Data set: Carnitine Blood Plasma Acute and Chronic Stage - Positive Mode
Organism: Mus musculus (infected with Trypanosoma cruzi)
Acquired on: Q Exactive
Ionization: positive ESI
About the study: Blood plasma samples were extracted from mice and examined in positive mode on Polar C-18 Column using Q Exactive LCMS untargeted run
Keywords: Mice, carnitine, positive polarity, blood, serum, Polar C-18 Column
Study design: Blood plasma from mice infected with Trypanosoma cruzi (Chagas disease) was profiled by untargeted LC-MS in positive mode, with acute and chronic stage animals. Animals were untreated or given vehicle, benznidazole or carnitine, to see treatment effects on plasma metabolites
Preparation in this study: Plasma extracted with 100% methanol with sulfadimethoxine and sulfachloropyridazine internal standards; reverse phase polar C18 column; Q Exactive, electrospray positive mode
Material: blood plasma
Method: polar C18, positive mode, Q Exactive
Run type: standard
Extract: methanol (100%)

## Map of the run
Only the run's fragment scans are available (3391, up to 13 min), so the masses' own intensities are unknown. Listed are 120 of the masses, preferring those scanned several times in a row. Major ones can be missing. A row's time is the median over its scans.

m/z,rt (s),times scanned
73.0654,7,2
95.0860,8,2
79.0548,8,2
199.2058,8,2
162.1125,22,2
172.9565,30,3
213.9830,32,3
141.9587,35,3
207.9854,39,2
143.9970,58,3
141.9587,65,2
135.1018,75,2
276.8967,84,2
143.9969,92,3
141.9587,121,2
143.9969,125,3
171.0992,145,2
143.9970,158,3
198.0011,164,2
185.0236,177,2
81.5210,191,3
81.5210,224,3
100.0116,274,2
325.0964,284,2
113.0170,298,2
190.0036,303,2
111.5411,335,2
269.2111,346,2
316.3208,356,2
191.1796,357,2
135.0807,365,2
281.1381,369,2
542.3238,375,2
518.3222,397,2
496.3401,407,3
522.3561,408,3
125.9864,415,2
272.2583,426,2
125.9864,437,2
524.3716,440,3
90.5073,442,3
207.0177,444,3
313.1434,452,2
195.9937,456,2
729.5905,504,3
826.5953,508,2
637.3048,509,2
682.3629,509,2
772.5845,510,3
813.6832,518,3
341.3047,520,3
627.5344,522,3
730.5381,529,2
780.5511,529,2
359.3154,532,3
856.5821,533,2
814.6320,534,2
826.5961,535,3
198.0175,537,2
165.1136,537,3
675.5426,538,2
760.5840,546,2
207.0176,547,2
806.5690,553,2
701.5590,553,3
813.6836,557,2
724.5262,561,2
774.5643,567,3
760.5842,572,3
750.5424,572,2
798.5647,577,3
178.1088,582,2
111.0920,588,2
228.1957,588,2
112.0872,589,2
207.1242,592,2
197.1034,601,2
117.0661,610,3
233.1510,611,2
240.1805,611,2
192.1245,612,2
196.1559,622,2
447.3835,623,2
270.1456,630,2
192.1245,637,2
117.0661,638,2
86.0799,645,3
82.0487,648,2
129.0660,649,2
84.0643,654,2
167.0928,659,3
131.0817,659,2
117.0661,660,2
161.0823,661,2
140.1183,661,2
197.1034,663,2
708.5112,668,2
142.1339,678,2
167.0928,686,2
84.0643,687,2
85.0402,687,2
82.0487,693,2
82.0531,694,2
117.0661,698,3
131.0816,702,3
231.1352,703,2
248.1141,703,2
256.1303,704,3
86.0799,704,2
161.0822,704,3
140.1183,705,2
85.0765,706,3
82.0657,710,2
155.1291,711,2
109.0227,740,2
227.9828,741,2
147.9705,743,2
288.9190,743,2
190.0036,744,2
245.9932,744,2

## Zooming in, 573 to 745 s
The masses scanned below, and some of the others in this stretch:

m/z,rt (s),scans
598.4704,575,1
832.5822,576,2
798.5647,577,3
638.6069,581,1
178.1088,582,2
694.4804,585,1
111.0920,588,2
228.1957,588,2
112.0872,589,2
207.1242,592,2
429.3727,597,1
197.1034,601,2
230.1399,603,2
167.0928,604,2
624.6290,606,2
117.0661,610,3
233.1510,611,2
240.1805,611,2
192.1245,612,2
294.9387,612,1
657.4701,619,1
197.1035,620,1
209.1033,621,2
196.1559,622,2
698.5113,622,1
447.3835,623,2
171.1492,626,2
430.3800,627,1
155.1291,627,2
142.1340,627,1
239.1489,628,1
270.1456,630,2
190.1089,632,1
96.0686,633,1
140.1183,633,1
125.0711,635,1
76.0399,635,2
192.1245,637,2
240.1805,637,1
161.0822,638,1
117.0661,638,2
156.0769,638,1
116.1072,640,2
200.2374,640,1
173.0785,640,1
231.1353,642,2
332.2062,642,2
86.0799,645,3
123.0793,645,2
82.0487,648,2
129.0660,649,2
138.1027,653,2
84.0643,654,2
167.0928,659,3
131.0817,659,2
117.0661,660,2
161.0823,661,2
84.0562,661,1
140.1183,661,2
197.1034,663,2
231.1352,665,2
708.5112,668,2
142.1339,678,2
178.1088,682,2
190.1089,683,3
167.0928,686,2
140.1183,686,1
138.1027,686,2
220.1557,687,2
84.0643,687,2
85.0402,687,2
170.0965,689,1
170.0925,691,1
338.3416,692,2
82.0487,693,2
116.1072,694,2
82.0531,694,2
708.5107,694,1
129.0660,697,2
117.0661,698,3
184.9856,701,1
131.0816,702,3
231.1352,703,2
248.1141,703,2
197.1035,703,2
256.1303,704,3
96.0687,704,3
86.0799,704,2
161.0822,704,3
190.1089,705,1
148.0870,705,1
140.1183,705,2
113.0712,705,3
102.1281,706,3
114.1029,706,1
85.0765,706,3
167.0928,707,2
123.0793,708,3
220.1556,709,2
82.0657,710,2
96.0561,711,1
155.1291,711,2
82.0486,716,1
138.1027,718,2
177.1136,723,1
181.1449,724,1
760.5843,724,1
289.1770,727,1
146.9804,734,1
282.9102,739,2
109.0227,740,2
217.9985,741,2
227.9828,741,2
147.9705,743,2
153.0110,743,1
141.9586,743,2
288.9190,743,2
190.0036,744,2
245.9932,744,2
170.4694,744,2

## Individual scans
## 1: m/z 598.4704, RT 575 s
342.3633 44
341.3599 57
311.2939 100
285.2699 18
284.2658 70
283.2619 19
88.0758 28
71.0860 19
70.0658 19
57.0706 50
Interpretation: Small ions: 88.0758 C4H10NO+, 71.0860 C5H11+, 70.0658 C4H8N+, 57.0706 C4H9+. Often a marker: 70.0658 (proline immonium); isomers are possible. No formula scored well. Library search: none.

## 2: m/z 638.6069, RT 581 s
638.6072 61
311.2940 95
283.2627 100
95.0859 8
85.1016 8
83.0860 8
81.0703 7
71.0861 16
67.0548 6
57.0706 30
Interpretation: Ion formula C40H80NO4+; adduct and structure open.

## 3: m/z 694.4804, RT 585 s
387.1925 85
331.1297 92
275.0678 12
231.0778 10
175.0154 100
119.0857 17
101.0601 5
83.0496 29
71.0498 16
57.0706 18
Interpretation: Small ions: 119.0857 C9H11+, 83.0496 C5H7O+, 71.0498 C4H7O+, 57.0706 C4H9+. No formula scored well. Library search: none.

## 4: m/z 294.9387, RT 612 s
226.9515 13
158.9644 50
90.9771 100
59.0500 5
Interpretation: Reads as salt cluster ion.

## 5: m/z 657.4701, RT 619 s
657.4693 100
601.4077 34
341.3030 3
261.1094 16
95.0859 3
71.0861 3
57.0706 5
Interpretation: Neutral losses: C4H8 to 601.4077. Small ions: 95.0859 C7H11+, 71.0861 C5H11+, 57.0706 C4H9+. Formula candidates: C35H65N2O9+, score 0.16. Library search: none.

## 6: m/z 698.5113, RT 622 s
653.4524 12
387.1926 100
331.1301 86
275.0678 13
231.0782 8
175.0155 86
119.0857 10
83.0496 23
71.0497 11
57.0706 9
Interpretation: Small ions: 119.0857 C9H11+, 83.0496 C5H7O+, 71.0497 C4H7O+, 57.0706 C4H9+. Formula candidates: C37H74NNaO7P+, score 0.25. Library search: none.

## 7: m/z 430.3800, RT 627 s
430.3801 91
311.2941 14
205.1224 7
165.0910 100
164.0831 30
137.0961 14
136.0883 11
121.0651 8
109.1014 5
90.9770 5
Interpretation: Small ions: 121.0651 C8H9O+. No formula scored well. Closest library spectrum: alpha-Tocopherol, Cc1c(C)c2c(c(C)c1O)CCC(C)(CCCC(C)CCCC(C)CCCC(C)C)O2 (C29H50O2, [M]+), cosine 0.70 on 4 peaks; too weak to name it.

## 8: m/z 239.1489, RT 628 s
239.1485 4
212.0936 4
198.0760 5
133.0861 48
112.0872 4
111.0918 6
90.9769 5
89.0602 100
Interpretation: Likely pentaethylene glycol, OCCOCCOCCOCCOCCO (C10H22O6, [M+H]+). Class: Organooxygen compounds.
Candidates for C10H22O6 [M+H]+, with the chance of each:
- pentaethylene glycol, OCCOCCOCCOCCOCCO (0.88)
- something else (0.12)
Peak formulas, by exact mass:
- 89.0602 = C4H9O2+ (*CCOCCO)
- 133.0861 = C6H13O3+ (*CCOCCOCCO)
- 239.1485 = C10H23O6+ precursor

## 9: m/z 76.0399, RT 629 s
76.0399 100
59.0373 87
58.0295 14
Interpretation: Tentative composition C2H6NO2+.
Candidates for C2H5NO2 [M+H]+, with the chance of each:
- N,N-dihydroxyethenamine, C=CN(O)O (0.11)
- Glycine, NCC(=O)O (0.08)
- Nitroethane, CC[N+](=O)[O-] (0.06)
- 2-hydroxyacetamide, NC(=O)CO (0.05)
- Acetohydroxamic acid, CC(=O)NO (0.04)
- something else (0.66)
Peak formulas, by exact mass:
- 58.0295 = C2H4NO+ loss of H2O
- 76.0399 = C2H6NO2+ precursor

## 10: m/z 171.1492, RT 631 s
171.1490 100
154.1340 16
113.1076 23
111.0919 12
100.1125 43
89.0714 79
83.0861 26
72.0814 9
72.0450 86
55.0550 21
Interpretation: C9H19N2O+; most likely C9H18N2O as [M+H]+. No structure assigned.
Peak formulas, by exact mass:
- 55.0550 = C4H7+ loss of C5H12N2O
- 72.0450 = C3H6NO+ loss of C6H13N
- 72.0814 = C4H10N+ loss of C5H9NO
- 83.0861 = C6H11+ loss of C3H8N2O
- 89.0714 = C3H9N2O+ loss of C6H10
- 100.1125 = C6H14N+ loss of C3H5NO
- 111.0919 = C6H11N2+ loss of C3H8O
- 113.1076 = C6H13N2+ loss of C3H6O
- 171.1490 = C9H19N2O+ precursor

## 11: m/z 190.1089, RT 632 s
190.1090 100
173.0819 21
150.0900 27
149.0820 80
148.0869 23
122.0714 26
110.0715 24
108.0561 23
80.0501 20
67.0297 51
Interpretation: Ion formula C9H12N5+; adduct and structure open. This scan alone may not settle the call.
Peak formulas, by exact mass:
- 67.0297 = C3H3N2+ loss of C6H9N3
- 80.0501 = C5H6N+ loss of C4H6N4
- 108.0561 = C5H6N3+ loss of C4H6N2
- 110.0715 = C5H8N3+ loss of C4H4N2
- 122.0714 = C6H8N3+ loss of C3H4N2
- 148.0869 = C8H10N3+ loss of CH2N2
- 149.0820 = C7H9N4+ loss of C2H3N
- 150.0900 = C7H10N4+•
- 173.0819 = C9H9N4+ loss of NH3
- 190.1090 = C9H12N5+ precursor

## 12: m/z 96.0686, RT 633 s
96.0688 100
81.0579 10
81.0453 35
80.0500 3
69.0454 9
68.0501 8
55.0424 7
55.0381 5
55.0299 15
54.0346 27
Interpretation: Small ions: 81.0453 C4H5N2+, 80.0500 C5H6N+, 69.0454 C3H5N2+, 68.0501 C4H6N+, 55.0299 C2H3N2+, 54.0346 C3H4N+. No formula scored well. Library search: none.

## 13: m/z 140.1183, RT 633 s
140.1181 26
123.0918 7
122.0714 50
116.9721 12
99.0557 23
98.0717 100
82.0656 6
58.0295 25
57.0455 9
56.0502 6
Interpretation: Ion formula C7H14N3+; adduct and structure open.

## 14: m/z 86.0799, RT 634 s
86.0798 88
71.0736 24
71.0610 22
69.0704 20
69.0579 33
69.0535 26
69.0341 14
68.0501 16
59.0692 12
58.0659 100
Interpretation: Neutral losses: NH3 to 69.0535. No formula scored well. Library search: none.

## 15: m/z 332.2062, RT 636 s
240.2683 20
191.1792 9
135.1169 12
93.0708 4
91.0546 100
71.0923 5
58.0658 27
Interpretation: Formula candidates: C16H30NO6+, score 0.70. Assuming C16H30NO6+: fragment formulas: 191.1792 C14H23+, 135.1169 C10H15+, 93.0708 C7H9+, 91.0546 C7H7+, 58.0658 C3H8N+. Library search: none.

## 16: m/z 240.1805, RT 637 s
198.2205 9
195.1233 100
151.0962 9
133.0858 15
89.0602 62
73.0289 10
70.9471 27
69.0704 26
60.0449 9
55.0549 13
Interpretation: Tentative composition C10H26NO5+. This spectrum alone may not be enough to confirm it.
Candidates for C10H22O5 [M+NH4]+, with the chance of each:
- 3,6,9,12-Tetraoxatetradecan-1-ol, CCOCCOCCOCCOCCO (0.36)
- something else (0.64)
Peak formulas, by exact mass:
- 55.0549 = C4H7+
- 69.0704 = C5H9+
- 73.0289 = C3H5O2+
- 89.0602 = C4H9O2+
- 151.0962 = C6H15O4+ loss of C4H11NO
- 195.1233 = C8H19O5+ loss of C2H7N

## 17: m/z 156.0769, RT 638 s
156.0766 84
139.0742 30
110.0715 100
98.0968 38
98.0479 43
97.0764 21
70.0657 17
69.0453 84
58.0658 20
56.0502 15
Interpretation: C6H10N3O2+; most likely C6H9N3O2 as [M+H]+. No structure assigned.
Candidates for C6H9N3O2 [M+H]+, with the chance of each:
- histidine, NC(Cc1c[nH]cn1)C(=O)O (0.43)
- something else (0.57)
Peak formulas, by exact mass:
- 56.0502 = C3H6N+ loss of C3H4N2O2
- 58.0658 = C3H8N+ loss of C3H2N2O2
- 69.0453 = C3H5N2+ loss of C3H5NO2
- 70.0657 = C4H8N+ loss of C2H2N2O2
- 97.0764 = C5H9N2+ loss of CHNO2
- 110.0715 = C5H8N3+ loss of CH2O2
- 139.0742 = C6H9N3O+•
- 156.0766 = C6H10N3O2+ precursor

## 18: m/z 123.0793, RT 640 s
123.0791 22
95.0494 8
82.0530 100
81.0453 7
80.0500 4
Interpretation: Small ions: 95.0494 C6H7O+, 81.0453 C4H5N2+. No formula scored well. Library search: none.

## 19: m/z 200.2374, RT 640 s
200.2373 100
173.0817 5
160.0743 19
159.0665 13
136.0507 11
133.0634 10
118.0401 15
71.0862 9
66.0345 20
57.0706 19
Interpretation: Ion formula C13H30N+; adduct and structure open.

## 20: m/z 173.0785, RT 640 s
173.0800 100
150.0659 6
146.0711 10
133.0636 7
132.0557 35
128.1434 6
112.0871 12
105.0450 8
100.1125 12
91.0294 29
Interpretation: Small ions: 112.0871 C5H10N3+, 105.0450 C6H5N2+, 91.0294 C5H3N2+. No formula scored well. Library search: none.

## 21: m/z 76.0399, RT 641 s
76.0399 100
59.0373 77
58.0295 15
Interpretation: Tentative composition C2H6NO2+.
Candidates for C2H5NO2 [M+H]+, with the chance of each:
- N,N-dihydroxyethenamine, C=CN(O)O (0.11)
- Glycine, NCC(=O)O (0.08)
- Nitroethane, CC[N+](=O)[O-] (0.06)
- 2-hydroxyacetamide, NC(=O)CO (0.05)
- Acetohydroxamic acid, CC(=O)NO (0.04)
- something else (0.66)
Peak formulas, by exact mass:
- 58.0295 = C2H4NO+ loss of H2O
- 76.0399 = C2H6NO2+ precursor

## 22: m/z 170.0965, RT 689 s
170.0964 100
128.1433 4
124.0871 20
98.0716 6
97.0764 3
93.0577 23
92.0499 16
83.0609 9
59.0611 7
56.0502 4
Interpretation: Ion formula C12H12N+; adduct and structure open.

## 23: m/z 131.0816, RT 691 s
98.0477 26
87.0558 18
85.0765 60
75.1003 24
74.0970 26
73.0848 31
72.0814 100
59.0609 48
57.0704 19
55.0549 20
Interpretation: C5H11N2O2+; most likely C5H10N2O2 as [M+H]+. No structure assigned.
Peak formulas, by exact mass:
- 55.0549 = C4H7+ loss of CH4N2O2
- 57.0704 = C4H9+ loss of CH2N2O2
- 59.0609 = C2H7N2+ loss of C3H4O2
- 72.0814 = C4H10N+ loss of CHNO2
- 85.0765 = C4H9N2+ loss of CH2O2
- 87.0558 = C3H7N2O+ loss of C2H4O

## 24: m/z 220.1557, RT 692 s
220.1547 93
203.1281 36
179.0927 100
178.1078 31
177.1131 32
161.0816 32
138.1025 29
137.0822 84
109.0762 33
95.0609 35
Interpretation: Neutral losses: C3H9N to 161.0816. Small ions: 138.1025 C7H12N3+, 109.0762 C6H9N2+, 95.0609 C5H7N2+. No formula scored well. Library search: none.

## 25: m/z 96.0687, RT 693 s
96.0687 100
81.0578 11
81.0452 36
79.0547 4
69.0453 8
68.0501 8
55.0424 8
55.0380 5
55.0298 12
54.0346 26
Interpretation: Small ions: 81.0452 C4H5N2+, 69.0453 C3H5N2+, 68.0501 C4H6N+, 55.0298 C2H3N2+, 54.0346 C3H4N+. No formula scored well. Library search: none.

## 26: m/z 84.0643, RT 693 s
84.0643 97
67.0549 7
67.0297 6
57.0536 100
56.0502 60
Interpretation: Neutral losses: HCN to 57.0536. No formula scored well. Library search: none.

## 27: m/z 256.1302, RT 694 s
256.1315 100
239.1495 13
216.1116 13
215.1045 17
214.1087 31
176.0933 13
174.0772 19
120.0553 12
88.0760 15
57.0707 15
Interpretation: Tentative composition C12H14N7+. This scan alone may not settle the call.
Peak formulas, by exact mass:
- 57.0707 = C4H9+ loss of C8H5N7
- 120.0553 = C6H6N3+ loss of C6H8N4
- 174.0772 = C8H8N5+ loss of C4H6N2
- 176.0933 = C8H10N5+ loss of C4H4N2
- 214.1087 = C11H12N5+ loss of CH2N2
- 215.1045 = C10H11N6+ loss of C2H3N
- 216.1116 = C10H12N6+•
- 256.1315 = C12H14N7+ precursor

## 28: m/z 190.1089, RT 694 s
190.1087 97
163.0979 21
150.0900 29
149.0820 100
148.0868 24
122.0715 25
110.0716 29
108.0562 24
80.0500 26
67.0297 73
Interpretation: Ion formula C9H12N5+; adduct and structure open. This scan alone may not settle the call.
Peak formulas, by exact mass:
- 67.0297 = C3H3N2+ loss of C6H9N3
- 80.0500 = C5H6N+ loss of C4H6N4
- 108.0562 = C5H6N3+ loss of C4H6N2
- 110.0716 = C5H8N3+ loss of C4H4N2
- 122.0715 = C6H8N3+ loss of C3H4N2
- 148.0868 = C8H10N3+ loss of CH2N2
- 149.0820 = C7H9N4+ loss of C2H3N
- 150.0900 = C7H10N4+•
- 163.0979 = C8H11N4+ loss of HCN
- 190.1087 = C9H12N5+ precursor

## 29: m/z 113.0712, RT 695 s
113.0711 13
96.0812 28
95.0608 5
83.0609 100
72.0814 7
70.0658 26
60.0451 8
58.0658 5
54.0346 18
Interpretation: C5H9N2O+; most likely C5H8N2O as [M+H]+. No structure assigned.
Peak formulas, by exact mass:
- 54.0346 = C3H4N+ loss of C2H5NO
- 58.0658 = C3H8N+ loss of C2HNO
- 60.0451 = C2H6NO+ loss of C3H3N
- 70.0658 = C4H8N+ loss of HNCO
- 83.0609 = C4H7N2+ loss of CH2O
- 95.0608 = C5H7N2+ loss of H2O
- 113.0711 = C5H9N2O+ precursor

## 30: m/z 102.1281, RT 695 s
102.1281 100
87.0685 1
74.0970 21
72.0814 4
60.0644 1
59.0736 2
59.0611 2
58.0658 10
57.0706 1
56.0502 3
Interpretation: Likely Triethylamine, CCN(CC)CC (C6H15N, [M+H]+). Class: Organonitrogen compounds.
Candidates for C6H15N [M+H]+, with the chance of each:
- Triethylamine, CCN(CC)CC (0.76)
- something else (0.24)
Peak formulas, by exact mass:
- 57.0706 = C4H9+ loss of C2H7N
- 58.0658 = C3H8N+ loss of C3H8
- 72.0814 = C4H10N+ loss of C2H6
- 74.0970 = C4H12N+ loss of C2H4
- 102.1281 = C6H16N+ precursor

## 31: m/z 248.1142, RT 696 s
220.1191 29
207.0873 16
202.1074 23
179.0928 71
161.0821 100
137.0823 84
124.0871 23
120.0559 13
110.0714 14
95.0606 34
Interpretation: Tentative composition C11H14N5O2+.
Peak formulas, by exact mass:
- 95.0606 = C5H7N2+ loss of C6H7N3O2
- 110.0714 = C5H8N3+ loss of C6H6N2O2
- 120.0559 = C6H6N3+ loss of C5H8N2O2
- 124.0871 = C6H10N3+ loss of C5H4N2O2
- 137.0823 = C6H9N4+ loss of C5H5NO2
- 161.0821 = C8H9N4+ loss of C3H5NO2
- 179.0928 = C8H11N4O+ loss of C3H3NO
- 220.1191 = C10H14N5O+ loss of CO

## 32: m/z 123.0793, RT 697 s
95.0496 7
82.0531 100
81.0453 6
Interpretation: Small ions: 95.0496 C6H7O+, 81.0453 C4H5N2+. No formula scored well. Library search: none.

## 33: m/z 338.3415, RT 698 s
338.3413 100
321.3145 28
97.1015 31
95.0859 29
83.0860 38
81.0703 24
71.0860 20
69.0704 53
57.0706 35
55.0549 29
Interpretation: C22H44NO+; most likely C22H43NO as [M+H]+. No structure assigned. Class: Fatty Acyls.
Peak formulas, by exact mass:
- 55.0549 = C4H7+
- 57.0706 = C4H9+
- 69.0704 = C5H9+
- 71.0860 = C5H11+
- 81.0703 = C6H9+
- 83.0860 = C6H11+
- 95.0859 = C7H11+
- 97.1015 = C7H13+
- 338.3413 = C22H44NO+ precursor

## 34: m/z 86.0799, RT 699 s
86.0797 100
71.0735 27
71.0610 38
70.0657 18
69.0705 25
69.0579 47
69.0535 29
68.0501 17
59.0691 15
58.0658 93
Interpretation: C4H9N2+; most likely C4H8N2 as [M+H]+. No structure assigned. What was isolated is the M+1 isotope of that ion.

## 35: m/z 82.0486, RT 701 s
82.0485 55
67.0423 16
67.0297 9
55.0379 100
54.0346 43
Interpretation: Neutral losses: HCN to 55.0379. No formula scored well. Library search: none.

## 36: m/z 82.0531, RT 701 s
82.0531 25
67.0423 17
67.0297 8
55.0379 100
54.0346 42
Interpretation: Small ions: 67.0297 C3H3N2+, 54.0346 C3H4N+. No formula scored well. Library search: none.

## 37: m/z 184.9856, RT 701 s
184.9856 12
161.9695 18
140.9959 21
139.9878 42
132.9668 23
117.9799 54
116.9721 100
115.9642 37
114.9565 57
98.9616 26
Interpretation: Reads as inorganic or metal-containing ion.

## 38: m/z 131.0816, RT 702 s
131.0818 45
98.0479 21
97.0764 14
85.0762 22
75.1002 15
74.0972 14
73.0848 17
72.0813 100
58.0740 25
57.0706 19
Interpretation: C5H11N2O2+; most likely C5H10N2O2 as [M+H]+. No structure assigned.
Peak formulas, by exact mass:
- 57.0706 = C4H9+ loss of CH2N2O2
- 72.0813 = C4H10N+ loss of CHNO2
- 85.0762 = C4H9N2+ loss of CH2O2
- 131.0818 = C5H11N2O2+ precursor

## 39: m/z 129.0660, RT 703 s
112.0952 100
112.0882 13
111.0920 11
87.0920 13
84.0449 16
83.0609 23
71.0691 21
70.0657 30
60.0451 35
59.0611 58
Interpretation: Ion formula C5H9N2O2+; adduct and structure open.
Peak formulas, by exact mass:
- 59.0611 = C2H7N2+ loss of C3H2O2
- 60.0451 = C2H6NO+ loss of C3H3NO
- 70.0657 = C4H8N+ loss of CHNO2
- 83.0609 = C4H7N2+ loss of CH2O2
- 84.0449 = C4H6NO+ loss of CH3NO

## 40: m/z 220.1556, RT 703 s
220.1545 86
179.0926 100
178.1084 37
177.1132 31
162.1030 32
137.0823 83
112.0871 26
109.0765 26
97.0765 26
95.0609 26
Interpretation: Neutral losses: C3H6 to 178.1084. Small ions: 162.1030 C9H12N3+, 112.0871 C5H10N3+, 109.0765 C6H9N2+, 97.0765 C5H9N2+, 95.0609 C5H7N2+. No formula scored well. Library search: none.

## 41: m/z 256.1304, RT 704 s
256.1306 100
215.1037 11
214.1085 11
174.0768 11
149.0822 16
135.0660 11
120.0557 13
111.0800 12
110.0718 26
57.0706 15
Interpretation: Tentative composition C12H14N7+. This scan alone may not settle the call.
Peak formulas, by exact mass:
- 57.0706 = C4H9+ loss of C8H5N7
- 110.0718 = C5H8N3+ loss of C7H6N4
- 120.0557 = C6H6N3+ loss of C6H8N4
- 135.0660 = C6H7N4+ loss of C6H7N3
- 149.0822 = C7H9N4+ loss of C5H5N3
- 214.1085 = C11H12N5+ loss of CH2N2
- 215.1037 = C10H11N6+ loss of C2H3N
- 256.1306 = C12H14N7+ precursor

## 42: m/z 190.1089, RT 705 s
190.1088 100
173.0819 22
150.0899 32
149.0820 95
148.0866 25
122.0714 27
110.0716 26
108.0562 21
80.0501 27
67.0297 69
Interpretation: Ion formula C9H12N5+; adduct and structure open. This scan alone may not settle the call.
Peak formulas, by exact mass:
- 67.0297 = C3H3N2+ loss of C6H9N3
- 80.0501 = C5H6N+ loss of C4H6N4
- 108.0562 = C5H6N3+ loss of C4H6N2
- 110.0716 = C5H8N3+ loss of C4H4N2
- 122.0714 = C6H8N3+ loss of C3H4N2
- 148.0866 = C8H10N3+ loss of CH2N2
- 149.0820 = C7H9N4+ loss of C2H3N
- 150.0899 = C7H10N4+•
- 173.0819 = C9H9N4+ loss of NH3
- 190.1088 = C9H12N5+ precursor

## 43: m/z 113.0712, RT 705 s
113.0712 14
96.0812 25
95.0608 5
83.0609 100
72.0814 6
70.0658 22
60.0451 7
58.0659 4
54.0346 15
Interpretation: C5H9N2O+; most likely C5H8N2O as [M+H]+. No structure assigned.
Peak formulas, by exact mass:
- 54.0346 = C3H4N+ loss of C2H5NO
- 58.0659 = C3H8N+ loss of C2HNO
- 60.0451 = C2H6NO+ loss of C3H3N
- 70.0658 = C4H8N+ loss of HNCO
- 83.0609 = C4H7N2+ loss of CH2O
- 95.0608 = C5H7N2+ loss of H2O
- 113.0712 = C5H9N2O+ precursor

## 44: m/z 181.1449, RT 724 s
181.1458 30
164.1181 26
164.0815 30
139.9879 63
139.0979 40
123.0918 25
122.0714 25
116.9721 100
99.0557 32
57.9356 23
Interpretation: Tentative composition C9H17N4+.

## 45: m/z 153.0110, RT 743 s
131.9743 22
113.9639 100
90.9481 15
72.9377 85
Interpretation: Reads as inorganic or metal-containing ion.

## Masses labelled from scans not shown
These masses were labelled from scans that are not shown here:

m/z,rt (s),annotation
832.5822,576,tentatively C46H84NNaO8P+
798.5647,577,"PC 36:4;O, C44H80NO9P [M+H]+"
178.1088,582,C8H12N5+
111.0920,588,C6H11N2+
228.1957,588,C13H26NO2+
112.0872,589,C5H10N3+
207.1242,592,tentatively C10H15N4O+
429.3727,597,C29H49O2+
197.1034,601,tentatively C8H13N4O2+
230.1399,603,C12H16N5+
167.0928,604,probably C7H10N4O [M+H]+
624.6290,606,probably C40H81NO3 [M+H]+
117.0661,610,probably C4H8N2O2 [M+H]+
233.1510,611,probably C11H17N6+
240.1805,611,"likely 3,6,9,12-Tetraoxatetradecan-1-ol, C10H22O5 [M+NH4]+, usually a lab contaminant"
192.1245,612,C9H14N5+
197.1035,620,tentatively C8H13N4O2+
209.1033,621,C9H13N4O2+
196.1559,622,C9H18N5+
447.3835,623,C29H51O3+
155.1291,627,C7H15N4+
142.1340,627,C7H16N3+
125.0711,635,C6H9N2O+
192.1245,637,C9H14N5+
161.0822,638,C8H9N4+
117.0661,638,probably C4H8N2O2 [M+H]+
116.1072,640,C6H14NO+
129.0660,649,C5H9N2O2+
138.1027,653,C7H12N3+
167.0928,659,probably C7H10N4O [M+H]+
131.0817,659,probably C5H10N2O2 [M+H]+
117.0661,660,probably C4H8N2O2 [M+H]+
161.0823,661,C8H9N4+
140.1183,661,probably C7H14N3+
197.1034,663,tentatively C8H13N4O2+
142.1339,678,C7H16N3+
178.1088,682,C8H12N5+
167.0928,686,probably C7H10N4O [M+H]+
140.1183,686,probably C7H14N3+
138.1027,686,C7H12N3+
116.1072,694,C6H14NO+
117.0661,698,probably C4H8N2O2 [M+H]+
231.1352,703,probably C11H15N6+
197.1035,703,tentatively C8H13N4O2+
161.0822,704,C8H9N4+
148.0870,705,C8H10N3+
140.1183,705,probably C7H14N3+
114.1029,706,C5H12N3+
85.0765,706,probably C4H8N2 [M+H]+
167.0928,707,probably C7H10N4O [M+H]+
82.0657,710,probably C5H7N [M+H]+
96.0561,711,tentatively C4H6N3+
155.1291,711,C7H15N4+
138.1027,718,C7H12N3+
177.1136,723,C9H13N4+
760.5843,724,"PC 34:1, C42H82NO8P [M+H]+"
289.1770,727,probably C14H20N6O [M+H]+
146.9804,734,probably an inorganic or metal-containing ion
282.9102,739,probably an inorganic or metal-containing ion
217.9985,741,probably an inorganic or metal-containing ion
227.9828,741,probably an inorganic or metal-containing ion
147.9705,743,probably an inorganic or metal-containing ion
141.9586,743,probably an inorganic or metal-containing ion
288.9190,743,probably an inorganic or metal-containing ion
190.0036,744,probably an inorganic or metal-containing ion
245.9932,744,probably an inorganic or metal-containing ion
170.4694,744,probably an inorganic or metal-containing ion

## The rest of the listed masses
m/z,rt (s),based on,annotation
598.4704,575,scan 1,unassigned
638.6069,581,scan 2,probably C40H80NO4+
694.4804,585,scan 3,unassigned
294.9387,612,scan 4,probably a salt cluster ion
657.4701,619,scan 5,unassigned
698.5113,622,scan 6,unassigned
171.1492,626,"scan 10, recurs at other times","probably C9H18N2O [M+H]+ (perhaps background, or a peak's tail)"
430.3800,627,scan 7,unassigned
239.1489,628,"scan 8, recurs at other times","likely pentaethylene glycol, C10H22O6 [M+H]+, usually a lab contaminant (perhaps background, or a peak's tail)"
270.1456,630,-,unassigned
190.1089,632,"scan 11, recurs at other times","probably C9H12N5+ (perhaps background, or a peak's tail)"
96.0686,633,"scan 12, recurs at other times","unassigned (perhaps background, or a peak's tail)"
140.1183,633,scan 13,probably C7H14N3+
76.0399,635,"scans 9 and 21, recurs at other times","tentatively C2H6NO2+ (perhaps background, or a peak's tail)"
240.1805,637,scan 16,tentatively C10H26NO5+
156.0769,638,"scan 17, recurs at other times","probably C6H9N3O2 [M+H]+ (perhaps background, or a peak's tail)"
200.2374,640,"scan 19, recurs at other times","probably C13H30N+ (perhaps background, or a peak's tail)"
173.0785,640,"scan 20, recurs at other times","unassigned (perhaps background, or a peak's tail)"
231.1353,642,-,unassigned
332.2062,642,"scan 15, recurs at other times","unassigned (perhaps background, or a peak's tail)"
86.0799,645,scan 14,unassigned
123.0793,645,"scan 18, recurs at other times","unassigned (perhaps background, or a peak's tail)"
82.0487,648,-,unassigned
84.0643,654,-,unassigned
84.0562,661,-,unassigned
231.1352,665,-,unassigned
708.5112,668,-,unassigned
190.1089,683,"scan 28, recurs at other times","probably C9H12N5+ (perhaps background, or a peak's tail)"
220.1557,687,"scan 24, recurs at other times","unassigned (perhaps background, or a peak's tail)"
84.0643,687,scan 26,unassigned
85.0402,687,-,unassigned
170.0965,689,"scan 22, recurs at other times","probably C12H12N+ (perhaps background, or a peak's tail)"
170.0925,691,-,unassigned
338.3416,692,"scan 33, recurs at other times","probably C22H43NO [M+H]+ (perhaps background, or a peak's tail)"
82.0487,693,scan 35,unassigned
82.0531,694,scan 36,unassigned
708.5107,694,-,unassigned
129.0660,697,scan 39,C5H9N2O2+
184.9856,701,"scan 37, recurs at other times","probably an inorganic or metal-containing ion (perhaps background, or a peak's tail)"
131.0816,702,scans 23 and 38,probably C5H10N2O2 [M+H]+
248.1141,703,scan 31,tentatively C11H14N5O2+
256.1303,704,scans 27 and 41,tentatively C12H14N7+
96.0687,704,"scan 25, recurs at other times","unassigned (perhaps background, or a peak's tail)"
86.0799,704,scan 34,perhaps an isotope peak of C4H9N2+
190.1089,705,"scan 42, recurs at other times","probably C9H12N5+ (perhaps background, or a peak's tail)"
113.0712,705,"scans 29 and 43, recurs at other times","probably C5H8N2O [M+H]+ (perhaps background, or a peak's tail)"
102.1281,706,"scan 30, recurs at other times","likely Triethylamine, C6H15N [M+H]+, usually a lab contaminant (perhaps background, or a peak's tail)"
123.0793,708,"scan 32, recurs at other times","unassigned (perhaps background, or a peak's tail)"
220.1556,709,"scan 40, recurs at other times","unassigned (perhaps background, or a peak's tail)"
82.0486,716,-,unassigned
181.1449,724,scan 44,tentatively C9H17N4+
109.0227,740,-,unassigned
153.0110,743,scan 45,probably an inorganic or metal-containing ion